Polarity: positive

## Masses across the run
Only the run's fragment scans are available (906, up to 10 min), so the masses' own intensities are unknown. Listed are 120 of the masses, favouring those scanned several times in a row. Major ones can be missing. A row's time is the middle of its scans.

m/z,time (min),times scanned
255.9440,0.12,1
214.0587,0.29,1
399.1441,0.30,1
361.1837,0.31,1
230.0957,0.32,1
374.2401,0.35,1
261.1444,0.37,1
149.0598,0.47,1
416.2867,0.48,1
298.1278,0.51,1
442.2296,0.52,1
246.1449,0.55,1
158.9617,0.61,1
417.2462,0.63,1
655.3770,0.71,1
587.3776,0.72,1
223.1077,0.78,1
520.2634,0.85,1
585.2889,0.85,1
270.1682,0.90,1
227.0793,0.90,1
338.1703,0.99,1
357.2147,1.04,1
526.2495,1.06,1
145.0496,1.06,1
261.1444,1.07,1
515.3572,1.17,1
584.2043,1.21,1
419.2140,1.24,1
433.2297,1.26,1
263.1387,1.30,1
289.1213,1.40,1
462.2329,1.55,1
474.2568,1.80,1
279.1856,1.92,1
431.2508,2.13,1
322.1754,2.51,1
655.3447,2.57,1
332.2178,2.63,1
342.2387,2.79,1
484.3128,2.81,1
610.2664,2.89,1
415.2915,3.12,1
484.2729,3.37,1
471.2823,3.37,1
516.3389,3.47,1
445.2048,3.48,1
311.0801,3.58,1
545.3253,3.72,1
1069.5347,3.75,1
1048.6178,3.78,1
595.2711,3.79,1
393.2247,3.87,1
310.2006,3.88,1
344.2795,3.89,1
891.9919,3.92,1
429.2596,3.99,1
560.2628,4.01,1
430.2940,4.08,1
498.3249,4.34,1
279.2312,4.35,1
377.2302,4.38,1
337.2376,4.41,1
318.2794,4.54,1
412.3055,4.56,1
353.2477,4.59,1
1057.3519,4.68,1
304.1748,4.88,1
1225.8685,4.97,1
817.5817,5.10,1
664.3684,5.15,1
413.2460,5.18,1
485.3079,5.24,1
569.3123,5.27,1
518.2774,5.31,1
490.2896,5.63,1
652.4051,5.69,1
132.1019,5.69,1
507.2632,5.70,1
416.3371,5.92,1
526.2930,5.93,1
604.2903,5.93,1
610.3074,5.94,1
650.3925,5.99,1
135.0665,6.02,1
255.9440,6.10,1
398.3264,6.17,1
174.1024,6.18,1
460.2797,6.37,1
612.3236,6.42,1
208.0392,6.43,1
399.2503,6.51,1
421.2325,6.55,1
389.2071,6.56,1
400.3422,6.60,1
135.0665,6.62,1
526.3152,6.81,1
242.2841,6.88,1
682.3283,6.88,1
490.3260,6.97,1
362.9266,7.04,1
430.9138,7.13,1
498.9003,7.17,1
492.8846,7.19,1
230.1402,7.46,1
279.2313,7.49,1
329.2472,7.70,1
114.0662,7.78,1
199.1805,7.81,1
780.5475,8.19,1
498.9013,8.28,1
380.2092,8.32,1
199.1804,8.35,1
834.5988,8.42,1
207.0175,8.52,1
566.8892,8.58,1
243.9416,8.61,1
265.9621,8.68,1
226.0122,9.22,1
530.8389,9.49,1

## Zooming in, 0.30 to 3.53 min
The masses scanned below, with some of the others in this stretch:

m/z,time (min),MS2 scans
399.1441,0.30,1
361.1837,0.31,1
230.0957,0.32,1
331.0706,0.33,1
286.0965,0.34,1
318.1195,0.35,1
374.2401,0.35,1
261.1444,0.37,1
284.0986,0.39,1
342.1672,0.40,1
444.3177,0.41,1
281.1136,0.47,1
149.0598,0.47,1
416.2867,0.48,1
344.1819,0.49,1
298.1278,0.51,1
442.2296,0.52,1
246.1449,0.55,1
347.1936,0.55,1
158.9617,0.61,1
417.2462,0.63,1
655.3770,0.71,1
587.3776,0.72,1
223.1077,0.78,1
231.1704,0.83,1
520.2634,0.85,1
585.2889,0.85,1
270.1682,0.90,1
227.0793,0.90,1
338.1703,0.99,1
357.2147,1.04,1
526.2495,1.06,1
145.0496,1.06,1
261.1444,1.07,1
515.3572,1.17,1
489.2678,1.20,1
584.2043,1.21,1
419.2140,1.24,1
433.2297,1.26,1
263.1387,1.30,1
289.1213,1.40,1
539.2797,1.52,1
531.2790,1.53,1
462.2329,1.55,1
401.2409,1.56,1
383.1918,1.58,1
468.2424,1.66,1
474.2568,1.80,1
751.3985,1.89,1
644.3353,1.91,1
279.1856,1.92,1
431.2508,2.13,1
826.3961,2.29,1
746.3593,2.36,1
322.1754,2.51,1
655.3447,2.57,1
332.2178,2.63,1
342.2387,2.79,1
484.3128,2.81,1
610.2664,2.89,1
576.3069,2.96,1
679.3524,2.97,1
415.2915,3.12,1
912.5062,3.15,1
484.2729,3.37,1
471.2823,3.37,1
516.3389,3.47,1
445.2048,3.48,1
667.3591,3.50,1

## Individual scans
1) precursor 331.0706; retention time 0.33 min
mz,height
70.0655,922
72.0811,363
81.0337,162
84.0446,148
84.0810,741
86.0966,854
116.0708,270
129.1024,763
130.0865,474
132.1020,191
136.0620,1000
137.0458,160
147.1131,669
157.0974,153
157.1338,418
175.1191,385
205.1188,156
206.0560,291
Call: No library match. No confident formula. Fragments with one fitting formula: 157.0974 C7H13N2O2+, 137.0458 C5H5N4O+, 136.0620 C5H6N5+, 130.0865 C6H12NO2+, 129.1024 C6H13N2O+, 116.0708 C5H10NO2+, 86.0966 C5H12N+, 84.0810 C5H10N+, 84.0446 C4H6NO+, 81.0337 C5H5O+, 72.0811 C4H10N+, 70.0655 C4H8N+. Commonly read as 136.0620 (protonated adenine), 84.0810 (lysine or pipecolate immonium), 70.0655 (proline immonium), though other structures fit.

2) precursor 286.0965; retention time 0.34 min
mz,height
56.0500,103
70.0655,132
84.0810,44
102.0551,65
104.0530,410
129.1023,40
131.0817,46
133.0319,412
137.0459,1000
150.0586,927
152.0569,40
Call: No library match. Tentative formulas, best first: C10H16N5O3S+ 0.26. Fragments with one fitting formula: 137.0459 C5H5N4O+, 102.0551 C4H8NO2+, 70.0655 C4H8N+, 56.0500 C3H6N+.

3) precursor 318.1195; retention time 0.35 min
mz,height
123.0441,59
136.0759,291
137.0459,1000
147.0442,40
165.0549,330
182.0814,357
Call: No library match. Tentative formulas, best first: C14H16N5O4+ 0.70; C14H24NO3S2+ 0.30. If right, neutral C14H15N5O4, [M+H]+. If C14H16N5O4+: fragments: 182.0814 C9H12NO3+, 165.0549 C9H9O3+, 147.0442 C9H7O2+, 137.0459 C5H5N4O+, 136.0759 C8H10NO+, 123.0441 C7H7O2+.

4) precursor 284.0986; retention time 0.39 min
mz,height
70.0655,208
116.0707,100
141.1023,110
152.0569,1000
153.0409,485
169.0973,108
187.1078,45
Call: Tentatively Guanosine, Nc1nc2c(ncn2C2OC(CO)C(O)C2O)c(=O)[nH]1 (C10H13N5O5, [M+H]+). Likely class: Purine nucleosides.
Peaks:
70.0655: C4H8N+
116.0707: C5H10NO2+ (C5H4N4O3 lost)
141.1023: C7H13N2O+ (C3HN3O4 lost)
152.0569: C5H6N5O+ (C5H8O4 lost)
153.0409: C5H5N4O2+ (C5H9NO3 lost)
169.0973: C8H13N2O2+ (C2HN3O3 lost)
Structure candidates for C10H13N5O5 [M+H]+, most likely first:
Guanosine, Nc1nc2c(ncn2C2OC(CO)C(O)C2O)c(=O)[nH]1 0.67
something else 0.33

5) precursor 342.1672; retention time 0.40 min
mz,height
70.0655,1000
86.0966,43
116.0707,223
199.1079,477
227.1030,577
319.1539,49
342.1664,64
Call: [M+H]+ of C15H23N3O6; probably Pro-Glu-Pro, O=C(O)CCC(NC(=O)C1CCCN1)C(=O)N1CCCC1C(=O)O or a near isomer. Likely class: Polypeptides.
Peaks:
70.0655: C4H8N+
86.0966: C5H12N+
116.0707: C5H10NO2+
199.1079: C9H15N2O3+ (C6H9NO3 lost)
227.1030: C10H15N2O4+ (C5H9NO2 lost)
342.1664: precursor

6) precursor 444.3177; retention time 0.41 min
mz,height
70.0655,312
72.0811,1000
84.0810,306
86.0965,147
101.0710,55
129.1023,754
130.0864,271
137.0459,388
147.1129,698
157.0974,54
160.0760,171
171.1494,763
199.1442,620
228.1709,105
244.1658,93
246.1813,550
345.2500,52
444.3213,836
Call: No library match. Tentative formulas, best first: C21H42N5O5+ 0.38. Fragments with one fitting formula: 171.1494 C9H19N2O+, 157.0974 C7H13N2O2+, 147.1129 C6H15N2O2+, 137.0459 C5H5N4O+, 130.0864 C6H12NO2+, 129.1023 C6H13N2O+, 101.0710 C4H9N2O+, 86.0965 C5H12N+, 84.0810 C5H10N+, 72.0811 C4H10N+, 70.0655 C4H8N+. Commonly read as 84.0810 (lysine or pipecolate immonium), 70.0655 (proline immonium), though other structures fit.

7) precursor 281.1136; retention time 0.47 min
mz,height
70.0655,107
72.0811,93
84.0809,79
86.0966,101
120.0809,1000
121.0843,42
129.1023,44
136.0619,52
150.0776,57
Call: [M+H]+ of C13H16N2O5; probably H-phe-asp-oh, NC(Cc1ccccc1)C(=O)NC(CC(=O)O)C(=O)O or a near isomer. Likely class: Carboxylic acids and derivatives.
Peaks:
70.0655: C4H8N+
72.0811: C4H10N+
84.0809: C5H10N+ (C8H7NO5 lost)
86.0966: C5H12N+ (C8H5NO5 lost)
120.0809: C8H10N+ (C5H7NO5 lost)
129.1023: C6H13N2O+ (C7H4O4 lost)

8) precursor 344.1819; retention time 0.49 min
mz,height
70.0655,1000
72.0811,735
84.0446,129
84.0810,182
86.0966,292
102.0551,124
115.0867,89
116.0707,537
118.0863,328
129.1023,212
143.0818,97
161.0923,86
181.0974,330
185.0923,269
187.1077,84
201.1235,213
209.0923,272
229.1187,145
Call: [M+H]+ of C15H25N3O6; probably Glu-Val-Pro, CC(C)C(NC(=O)C(N)CCC(=O)O)C(=O)N1CCCC1C(=O)O or a near isomer.
Peaks:
70.0655: C4H8N+
72.0811: C4H10N+
84.0446: C4H6NO+
84.0810: C5H10N+
86.0966: C5H12N+
102.0551: C4H8NO2+
115.0867: C5H11N2O+
116.0707: C5H10NO2+
118.0863: C5H12NO2+
129.1023: C6H13N2O+
143.0818: C6H11N2O2+
161.0923: C6H13N2O3+ (C9H13NO3 lost)
181.0974: C9H13N2O2+ (C6H13NO4 lost)
185.0923: C8H13N2O3+ (C7H13NO3 lost)
187.1077: C8H15N2O3+ (C7H11NO3 lost)
201.1235: C9H17N2O3+ (C6H9NO3 lost)
209.0923: C10H13N2O3+ (C5H13NO3 lost)
229.1187: C10H17N2O4+ (C5H9NO2 lost)

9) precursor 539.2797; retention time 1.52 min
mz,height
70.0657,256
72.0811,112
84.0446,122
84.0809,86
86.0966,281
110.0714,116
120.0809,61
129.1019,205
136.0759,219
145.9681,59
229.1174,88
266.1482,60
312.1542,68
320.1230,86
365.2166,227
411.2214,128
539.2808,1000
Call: Ion C22H40N6NaO8+, likely [M+Na]+ of C22H40N6O8; structure open.
Peaks:
70.0657: C4H8N+
72.0811: C4H10N+
84.0446: C4H6NO+
84.0809: C5H10N+
86.0966: C5H12N+
110.0714: C5H8N3+
120.0809: C8H10N+
129.1019: C6H13N2O+
136.0759: C8H10NO+
229.1174: C9H14N6Na+
266.1482: C11H21N3NaO3+
320.1230: C13H19N3NaO5+
539.2808: precursor

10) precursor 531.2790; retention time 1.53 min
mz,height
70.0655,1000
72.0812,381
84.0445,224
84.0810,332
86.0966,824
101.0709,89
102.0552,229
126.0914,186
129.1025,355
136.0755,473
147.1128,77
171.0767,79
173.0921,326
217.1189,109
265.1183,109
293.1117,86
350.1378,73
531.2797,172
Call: Best ion formula, uncertain: C22H39N6O9+. The call may need more than this one scan.
Peaks:
70.0655: C4H8N+
72.0812: C4H10N+
84.0445: C4H6NO+
84.0810: C5H10N+
86.0966: C5H12N+
101.0709: C4H9N2O+
102.0552: C4H8NO2+
126.0914: C7H12NO+
129.1025: C6H13N2O+
136.0755: C8H10NO+
147.1128: C6H15N2O2+
171.0767: C7H11N2O3+
173.0921: C7H13N2O3+
265.1183: C13H17N2O4+
531.2797: precursor

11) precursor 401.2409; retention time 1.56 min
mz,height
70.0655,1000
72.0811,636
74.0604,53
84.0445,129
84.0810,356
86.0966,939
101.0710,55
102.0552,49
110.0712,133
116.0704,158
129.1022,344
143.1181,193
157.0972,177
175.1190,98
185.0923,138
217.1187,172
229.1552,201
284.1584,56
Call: Ion C18H33N4O6+, likely [M+H]+ of C18H32N4O6; structure open.
Peaks:
70.0655: C4H8N+
72.0811: C4H10N+
74.0604: C3H8NO+
84.0445: C4H6NO+
84.0810: C5H10N+
86.0966: C5H12N+
101.0710: C4H9N2O+
102.0552: C4H8NO2+
110.0712: C5H8N3+
116.0704: C5H10NO2+
129.1022: C6H13N2O+
143.1181: C7H15N2O+
157.0972: C7H13N2O2+
175.1190: C6H15N4O2+
185.0923: C8H13N2O3+
217.1187: C9H17N2O4+ (C9H16N2O2 lost)
229.1552: C11H21N2O3+ (C7H12N2O3 lost)

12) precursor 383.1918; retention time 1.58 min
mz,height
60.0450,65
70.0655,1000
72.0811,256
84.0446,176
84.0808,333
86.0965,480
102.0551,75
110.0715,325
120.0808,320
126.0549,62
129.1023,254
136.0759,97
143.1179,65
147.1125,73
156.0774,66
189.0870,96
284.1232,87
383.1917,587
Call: Best ion formula, uncertain: C15H28N4NaO6+. Another ion of the same compound would help confirm this.
Peaks:
60.0450: C2H6NO+
70.0655: C4H8N+
72.0811: C4H10N+
84.0446: C4H6NO+
84.0808: C5H10N+
86.0965: C5H12N+
102.0551: C4H8NO2+
110.0715: C5H8N3+
120.0808: C8H10N+
126.0549: C6H8NO2+
129.1023: C6H13N2O+
136.0759: C8H10NO+
143.1179: C7H15N2O+
147.1125: C6H15N2O2+
156.0774: C6H10N3O2+
189.0870: C7H13N2O4+ (C8H15N2NaO2 lost)
383.1917: precursor

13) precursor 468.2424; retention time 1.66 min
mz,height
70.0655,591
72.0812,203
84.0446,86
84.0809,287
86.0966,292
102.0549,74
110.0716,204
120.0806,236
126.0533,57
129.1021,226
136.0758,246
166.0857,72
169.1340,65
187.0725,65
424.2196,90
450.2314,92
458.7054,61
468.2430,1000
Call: Ion C19H35N5NaO7+, likely [M+Na]+ of C19H35N5O7; structure open. Another ion of the same compound would help confirm this.
Peaks:
70.0655: C4H8N+
72.0812: C4H10N+
84.0446: C4H6NO+
84.0809: C5H10N+
86.0966: C5H12N+
102.0549: C4H8NO2+
110.0716: C5H8N3+
120.0806: C8H10N+
126.0533: C4H9NNaO2+
129.1021: C6H13N2O+
136.0758: C8H10NO+
166.0857: C9H12NO2+
169.1340: C9H17N2O+
450.2314: C19H33N5NaO6+ (H2O lost)
468.2430: precursor

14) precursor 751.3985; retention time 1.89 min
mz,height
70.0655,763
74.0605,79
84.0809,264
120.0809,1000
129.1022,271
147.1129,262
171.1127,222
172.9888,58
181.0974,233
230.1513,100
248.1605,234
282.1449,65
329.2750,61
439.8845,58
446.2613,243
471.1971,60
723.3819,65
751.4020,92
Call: Best ion formula, uncertain: C34H55N8O11+.
Peaks:
70.0655: C4H8N+
74.0605: C3H8NO+
84.0809: C5H10N+
120.0809: C8H10N+
129.1022: C6H13N2O+
147.1129: C6H15N2O2+
171.1127: C8H15N2O2+
181.0974: C9H13N2O2+
248.1605: C10H22N3O4+
282.1449: C13H20N3O4+
751.4020: precursor

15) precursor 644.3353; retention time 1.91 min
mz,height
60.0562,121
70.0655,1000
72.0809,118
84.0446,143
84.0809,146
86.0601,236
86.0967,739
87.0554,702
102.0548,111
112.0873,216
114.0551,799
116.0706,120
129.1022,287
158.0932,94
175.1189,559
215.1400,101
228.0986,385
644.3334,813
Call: Ion C26H46N9O10+, likely [M+H]+ of C26H45N9O10; structure open.
Peaks:
70.0655: C4H8N+
72.0809: C4H10N+
84.0446: C4H6NO+
84.0809: C5H10N+
86.0601: C4H8NO+
86.0967: C5H12N+
87.0554: C3H7N2O+
102.0548: C4H8NO2+
112.0873: C5H10N3+
114.0551: C5H8NO2+
116.0706: C5H10NO2+
129.1022: C6H13N2O+
158.0932: C6H12N3O2+
175.1189: C6H15N4O2+
215.1400: C10H19N2O3+
644.3334: precursor

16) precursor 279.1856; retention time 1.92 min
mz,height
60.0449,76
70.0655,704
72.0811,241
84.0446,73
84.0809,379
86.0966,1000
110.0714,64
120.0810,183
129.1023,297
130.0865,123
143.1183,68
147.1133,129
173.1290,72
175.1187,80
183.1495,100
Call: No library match. Tentative formulas, best first: C19H23N2+ 0.55. If right, neutral C19H22N2, [M+H]+. If C19H23N2+: peaks explained: 120.0810 C8H10N+, 86.0966 C5H12N+, 84.0809 C5H10N+, 72.0811 C4H10N+, 70.0655 C4H8N+.

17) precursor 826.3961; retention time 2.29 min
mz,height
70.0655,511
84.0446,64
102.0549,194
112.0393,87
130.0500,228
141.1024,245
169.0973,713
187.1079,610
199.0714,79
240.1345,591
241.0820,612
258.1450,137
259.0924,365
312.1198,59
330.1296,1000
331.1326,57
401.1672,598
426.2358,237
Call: Ion C35H56N9O14+, likely [M+H]+ of C35H55N9O14; structure open.
Peaks:
70.0655: C4H8N+
84.0446: C4H6NO+
102.0549: C4H8NO2+
112.0393: C5H6NO2+
130.0500: C5H8NO3+
141.1024: C7H13N2O+
169.0973: C8H13N2O2+
187.1079: C8H15N2O3+
199.0714: C8H11N2O4+
240.1345: C11H18N3O3+
241.0820: C10H13N2O5+
258.1450: C11H20N3O4+
259.0924: C10H15N2O6+
330.1296: C13H20N3O7+
Structure candidates for C35H55N9O14 [M+H]+, most likely first:
CC(=O)NC(CO)C(=O)NC(CCC(=O)O)C(=O)NC(C)C(=O)NC(C)C(=O)N1CCCC1C(=O)NC(C)C(=O)NC(C)C(=O)N1CCCC1C(=O)NC(C)C(=O)O (in silico) 0.21
something else 0.79

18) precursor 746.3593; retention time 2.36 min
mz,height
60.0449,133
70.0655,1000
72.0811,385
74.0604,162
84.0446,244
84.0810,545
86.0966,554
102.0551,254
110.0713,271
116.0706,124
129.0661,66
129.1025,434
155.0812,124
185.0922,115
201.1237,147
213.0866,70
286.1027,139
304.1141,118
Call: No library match. No confident formula. Fragments with one fitting formula: 129.1025 C6H13N2O+, 129.0661 C5H9N2O2+, 116.0706 C5H10NO2+, 110.0713 C5H8N3+, 102.0551 C4H8NO2+, 86.0966 C5H12N+, 84.0810 C5H10N+, 84.0446 C4H6NO+, 74.0604 C3H8NO+, 72.0811 C4H10N+, 70.0655 C4H8N+, 60.0449 C2H6NO+. Commonly read as 110.0713 (histidine immonium), 86.0966 (leucine or isoleucine immonium), 84.0810 (lysine or pipecolate immonium), though other structures fit.

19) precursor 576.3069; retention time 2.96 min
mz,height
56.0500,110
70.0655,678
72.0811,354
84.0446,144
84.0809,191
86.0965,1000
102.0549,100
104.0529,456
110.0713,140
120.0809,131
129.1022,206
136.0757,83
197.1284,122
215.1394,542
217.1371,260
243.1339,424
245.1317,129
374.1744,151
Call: Best ion formula, uncertain: C25H46N5O8S+.
Peaks:
56.0500: C3H6N+
70.0655: C4H8N+
72.0811: C4H10N+
84.0446: C4H6NO+
84.0809: C5H10N+
86.0965: C5H12N+
102.0549: C4H8NO2+
104.0529: C4H10NS+
110.0713: C5H8N3+
120.0809: C8H10N+
129.1022: C6H13N2O+
136.0757: C8H10NO+
197.1284: C10H17N2O2+
215.1394: C10H19N2O3+
217.1371: C10H21N2OS+
243.1339: C11H19N2O4+
374.1744: C16H28N3O5S+

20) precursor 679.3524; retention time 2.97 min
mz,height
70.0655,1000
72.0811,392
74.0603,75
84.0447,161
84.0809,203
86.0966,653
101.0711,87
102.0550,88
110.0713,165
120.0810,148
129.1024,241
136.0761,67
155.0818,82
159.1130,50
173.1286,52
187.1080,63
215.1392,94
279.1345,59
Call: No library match. No confident formula. Fragments with one fitting formula: 173.1286 C8H17N2O2+, 159.1130 C7H15N2O2+, 155.0818 C7H11N2O2+, 136.0761 C8H10NO+, 129.1024 C6H13N2O+, 120.0810 C8H10N+, 110.0713 C5H8N3+, 102.0550 C4H8NO2+, 101.0711 C4H9N2O+, 86.0966 C5H12N+, 84.0809 C5H10N+, 84.0447 C4H6NO+, 74.0603 C3H8NO+, 72.0811 C4H10N+, 70.0655 C4H8N+. Commonly read as 110.0713 (histidine immonium), 86.0966 (leucine or isoleucine immonium), 84.0809 (lysine or pipecolate immonium), though other structures fit.

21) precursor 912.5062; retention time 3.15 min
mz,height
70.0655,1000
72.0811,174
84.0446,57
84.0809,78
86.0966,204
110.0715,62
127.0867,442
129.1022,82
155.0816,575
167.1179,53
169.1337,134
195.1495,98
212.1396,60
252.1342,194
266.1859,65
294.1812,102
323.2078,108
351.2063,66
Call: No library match. No confident formula. Fragments with one fitting formula: 169.1337 C9H17N2O+, 167.1179 C9H15N2O+, 155.0816 C7H11N2O2+, 129.1022 C6H13N2O+, 127.0867 C6H11N2O+, 110.0715 C5H8N3+, 86.0966 C5H12N+, 84.0809 C5H10N+, 84.0446 C4H6NO+, 72.0811 C4H10N+, 70.0655 C4H8N+. Commonly read as 86.0966 (leucine or isoleucine immonium), 70.0655 (proline immonium), though other structures fit.

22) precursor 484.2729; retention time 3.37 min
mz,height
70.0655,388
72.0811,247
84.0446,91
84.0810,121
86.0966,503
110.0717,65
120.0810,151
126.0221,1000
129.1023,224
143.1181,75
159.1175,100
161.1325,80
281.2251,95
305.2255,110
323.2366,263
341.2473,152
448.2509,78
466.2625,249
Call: Best ion formula, uncertain: C25H42NO6S+.
Peaks:
70.0655: C4H8N+
72.0811: C4H10N+
84.0446: C4H6NO+
84.0810: C5H10N+
86.0966: C5H12N+
120.0810: C8H10N+
126.0221: C2H8NO3S+
159.1175: C12H15+
161.1325: C12H17+
305.2255: C23H29+
323.2366: C23H31O+
341.2473: C23H33O2+
448.2509: C25H38NO4S+ (2 H2O lost)
466.2625: C25H40NO5S+ (H2O lost)
Structure candidates, most likely first:
CC(CC(=O)NCCS(=O)(=O)O)C1CCC2C3C(O)CC4CC(=O)CCC4(C)C3CCC12C as [M+H]+ (in silico) 0.07
CC(CC(=O)NCCS(=O)(=O)O)C1CCC2C3C(O)C(O)C4CC(O)CCC4(C)C3CCC12C as [M+H-H2O]+ (in silico) 0.04
something else 0.89

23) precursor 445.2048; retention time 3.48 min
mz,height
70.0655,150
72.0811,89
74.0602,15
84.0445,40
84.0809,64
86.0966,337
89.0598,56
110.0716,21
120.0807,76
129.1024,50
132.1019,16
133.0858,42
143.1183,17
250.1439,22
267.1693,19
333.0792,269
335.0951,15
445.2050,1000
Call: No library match. No confident formula. Fragments with one fitting formula: 133.0858 C6H13O3+, 129.1024 C6H13N2O+, 120.0807 C8H10N+, 110.0716 C5H8N3+, 89.0598 C4H9O2+, 86.0966 C5H12N+, 84.0809 C5H10N+, 84.0445 C4H6NO+, 72.0811 C4H10N+, 70.0655 C4H8N+. Commonly read as 120.0807 (phenylalanine immonium), 89.0598 (polyethylene glycol unit), 86.0966 (leucine or isoleucine immonium), though other structures fit.

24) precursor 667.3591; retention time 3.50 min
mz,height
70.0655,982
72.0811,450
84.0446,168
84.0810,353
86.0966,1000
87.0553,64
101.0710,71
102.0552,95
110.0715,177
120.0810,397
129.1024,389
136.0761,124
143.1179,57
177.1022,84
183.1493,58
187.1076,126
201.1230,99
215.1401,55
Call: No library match. Tentative formulas, best first: C37H51N2O9+ 0.09. Fragments with one fitting formula: 143.1179 C7H15N2O+, 136.0761 C8H10NO+, 129.1024 C6H13N2O+, 120.0810 C8H10N+, 110.0715 C5H8N3+, 102.0552 C4H8NO2+, 101.0710 C4H9N2O+, 87.0553 C3H7N2O+, 86.0966 C5H12N+, 84.0810 C5H10N+, 84.0446 C4H6NO+, 72.0811 C4H10N+, 70.0655 C4H8N+. Commonly read as 120.0810 (phenylalanine immonium), 110.0715 (histidine immonium), 86.0966 (leucine or isoleucine immonium), though other structures fit.

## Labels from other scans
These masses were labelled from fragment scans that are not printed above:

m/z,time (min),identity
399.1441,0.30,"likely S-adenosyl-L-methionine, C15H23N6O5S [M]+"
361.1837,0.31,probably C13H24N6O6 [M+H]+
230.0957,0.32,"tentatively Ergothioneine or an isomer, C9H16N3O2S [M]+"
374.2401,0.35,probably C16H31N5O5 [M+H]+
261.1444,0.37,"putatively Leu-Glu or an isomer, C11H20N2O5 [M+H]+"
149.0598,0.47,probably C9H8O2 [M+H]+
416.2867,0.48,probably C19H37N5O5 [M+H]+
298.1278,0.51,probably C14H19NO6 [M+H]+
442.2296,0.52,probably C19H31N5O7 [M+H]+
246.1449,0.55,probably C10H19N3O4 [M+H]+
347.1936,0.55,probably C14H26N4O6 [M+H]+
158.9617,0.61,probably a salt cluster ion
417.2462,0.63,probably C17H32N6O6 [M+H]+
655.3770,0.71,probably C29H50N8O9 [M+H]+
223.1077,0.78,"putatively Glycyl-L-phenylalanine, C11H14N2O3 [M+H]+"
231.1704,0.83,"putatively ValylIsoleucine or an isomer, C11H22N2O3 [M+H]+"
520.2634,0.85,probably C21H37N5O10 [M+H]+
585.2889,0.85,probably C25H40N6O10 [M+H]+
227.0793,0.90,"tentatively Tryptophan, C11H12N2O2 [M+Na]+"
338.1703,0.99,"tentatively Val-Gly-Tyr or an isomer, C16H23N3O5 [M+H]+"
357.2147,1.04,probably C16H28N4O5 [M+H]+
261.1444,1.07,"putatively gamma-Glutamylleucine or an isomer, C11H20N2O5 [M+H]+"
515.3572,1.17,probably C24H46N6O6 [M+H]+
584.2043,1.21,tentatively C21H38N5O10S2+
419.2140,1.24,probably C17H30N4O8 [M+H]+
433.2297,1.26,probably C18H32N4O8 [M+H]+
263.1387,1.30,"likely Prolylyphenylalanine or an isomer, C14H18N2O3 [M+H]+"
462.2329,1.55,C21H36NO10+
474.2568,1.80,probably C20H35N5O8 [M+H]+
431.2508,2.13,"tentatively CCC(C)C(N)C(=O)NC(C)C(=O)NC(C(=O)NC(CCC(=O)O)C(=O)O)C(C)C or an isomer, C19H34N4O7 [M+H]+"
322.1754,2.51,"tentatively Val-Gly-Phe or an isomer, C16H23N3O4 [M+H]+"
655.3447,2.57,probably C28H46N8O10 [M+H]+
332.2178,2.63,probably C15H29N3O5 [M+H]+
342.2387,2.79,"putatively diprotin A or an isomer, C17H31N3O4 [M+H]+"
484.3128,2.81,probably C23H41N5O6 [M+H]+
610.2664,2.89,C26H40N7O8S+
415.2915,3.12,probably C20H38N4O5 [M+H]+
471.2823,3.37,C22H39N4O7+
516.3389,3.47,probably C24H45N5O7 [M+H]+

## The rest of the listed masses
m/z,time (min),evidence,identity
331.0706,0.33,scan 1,unknown
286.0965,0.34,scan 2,unknown
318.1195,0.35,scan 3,unknown
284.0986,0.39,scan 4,"tentatively Guanosine, C10H13N5O5 [M+H]+"
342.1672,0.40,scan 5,"likely Pro-Glu-Pro or an isomer, C15H23N3O6 [M+H]+"
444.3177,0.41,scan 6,unknown
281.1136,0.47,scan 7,"likely H-phe-asp-oh or an isomer, C13H16N2O5 [M+H]+"
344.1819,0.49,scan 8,"likely Glu-Val-Pro or an isomer, C15H25N3O6 [M+H]+"
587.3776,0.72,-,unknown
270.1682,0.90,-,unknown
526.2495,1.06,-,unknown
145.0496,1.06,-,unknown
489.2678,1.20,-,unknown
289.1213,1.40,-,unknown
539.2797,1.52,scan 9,probably C22H40N6O8 [M+Na]+
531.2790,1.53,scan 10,tentatively C22H39N6O9+
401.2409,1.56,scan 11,probably C18H32N4O6 [M+H]+
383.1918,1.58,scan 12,tentatively C15H28N4NaO6+
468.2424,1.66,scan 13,probably C19H35N5O7 [M+Na]+
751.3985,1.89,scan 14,tentatively C34H55N8O11+
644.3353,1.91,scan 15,probably C26H45N9O10 [M+H]+
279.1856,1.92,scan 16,unknown
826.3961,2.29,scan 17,probably C35H55N9O14 [M+H]+
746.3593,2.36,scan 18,unknown
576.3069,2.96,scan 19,tentatively C25H46N5O8S+
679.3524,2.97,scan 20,unknown
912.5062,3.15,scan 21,unknown
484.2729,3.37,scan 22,tentatively C25H42NO6S+
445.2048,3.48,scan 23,unknown
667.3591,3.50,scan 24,unknown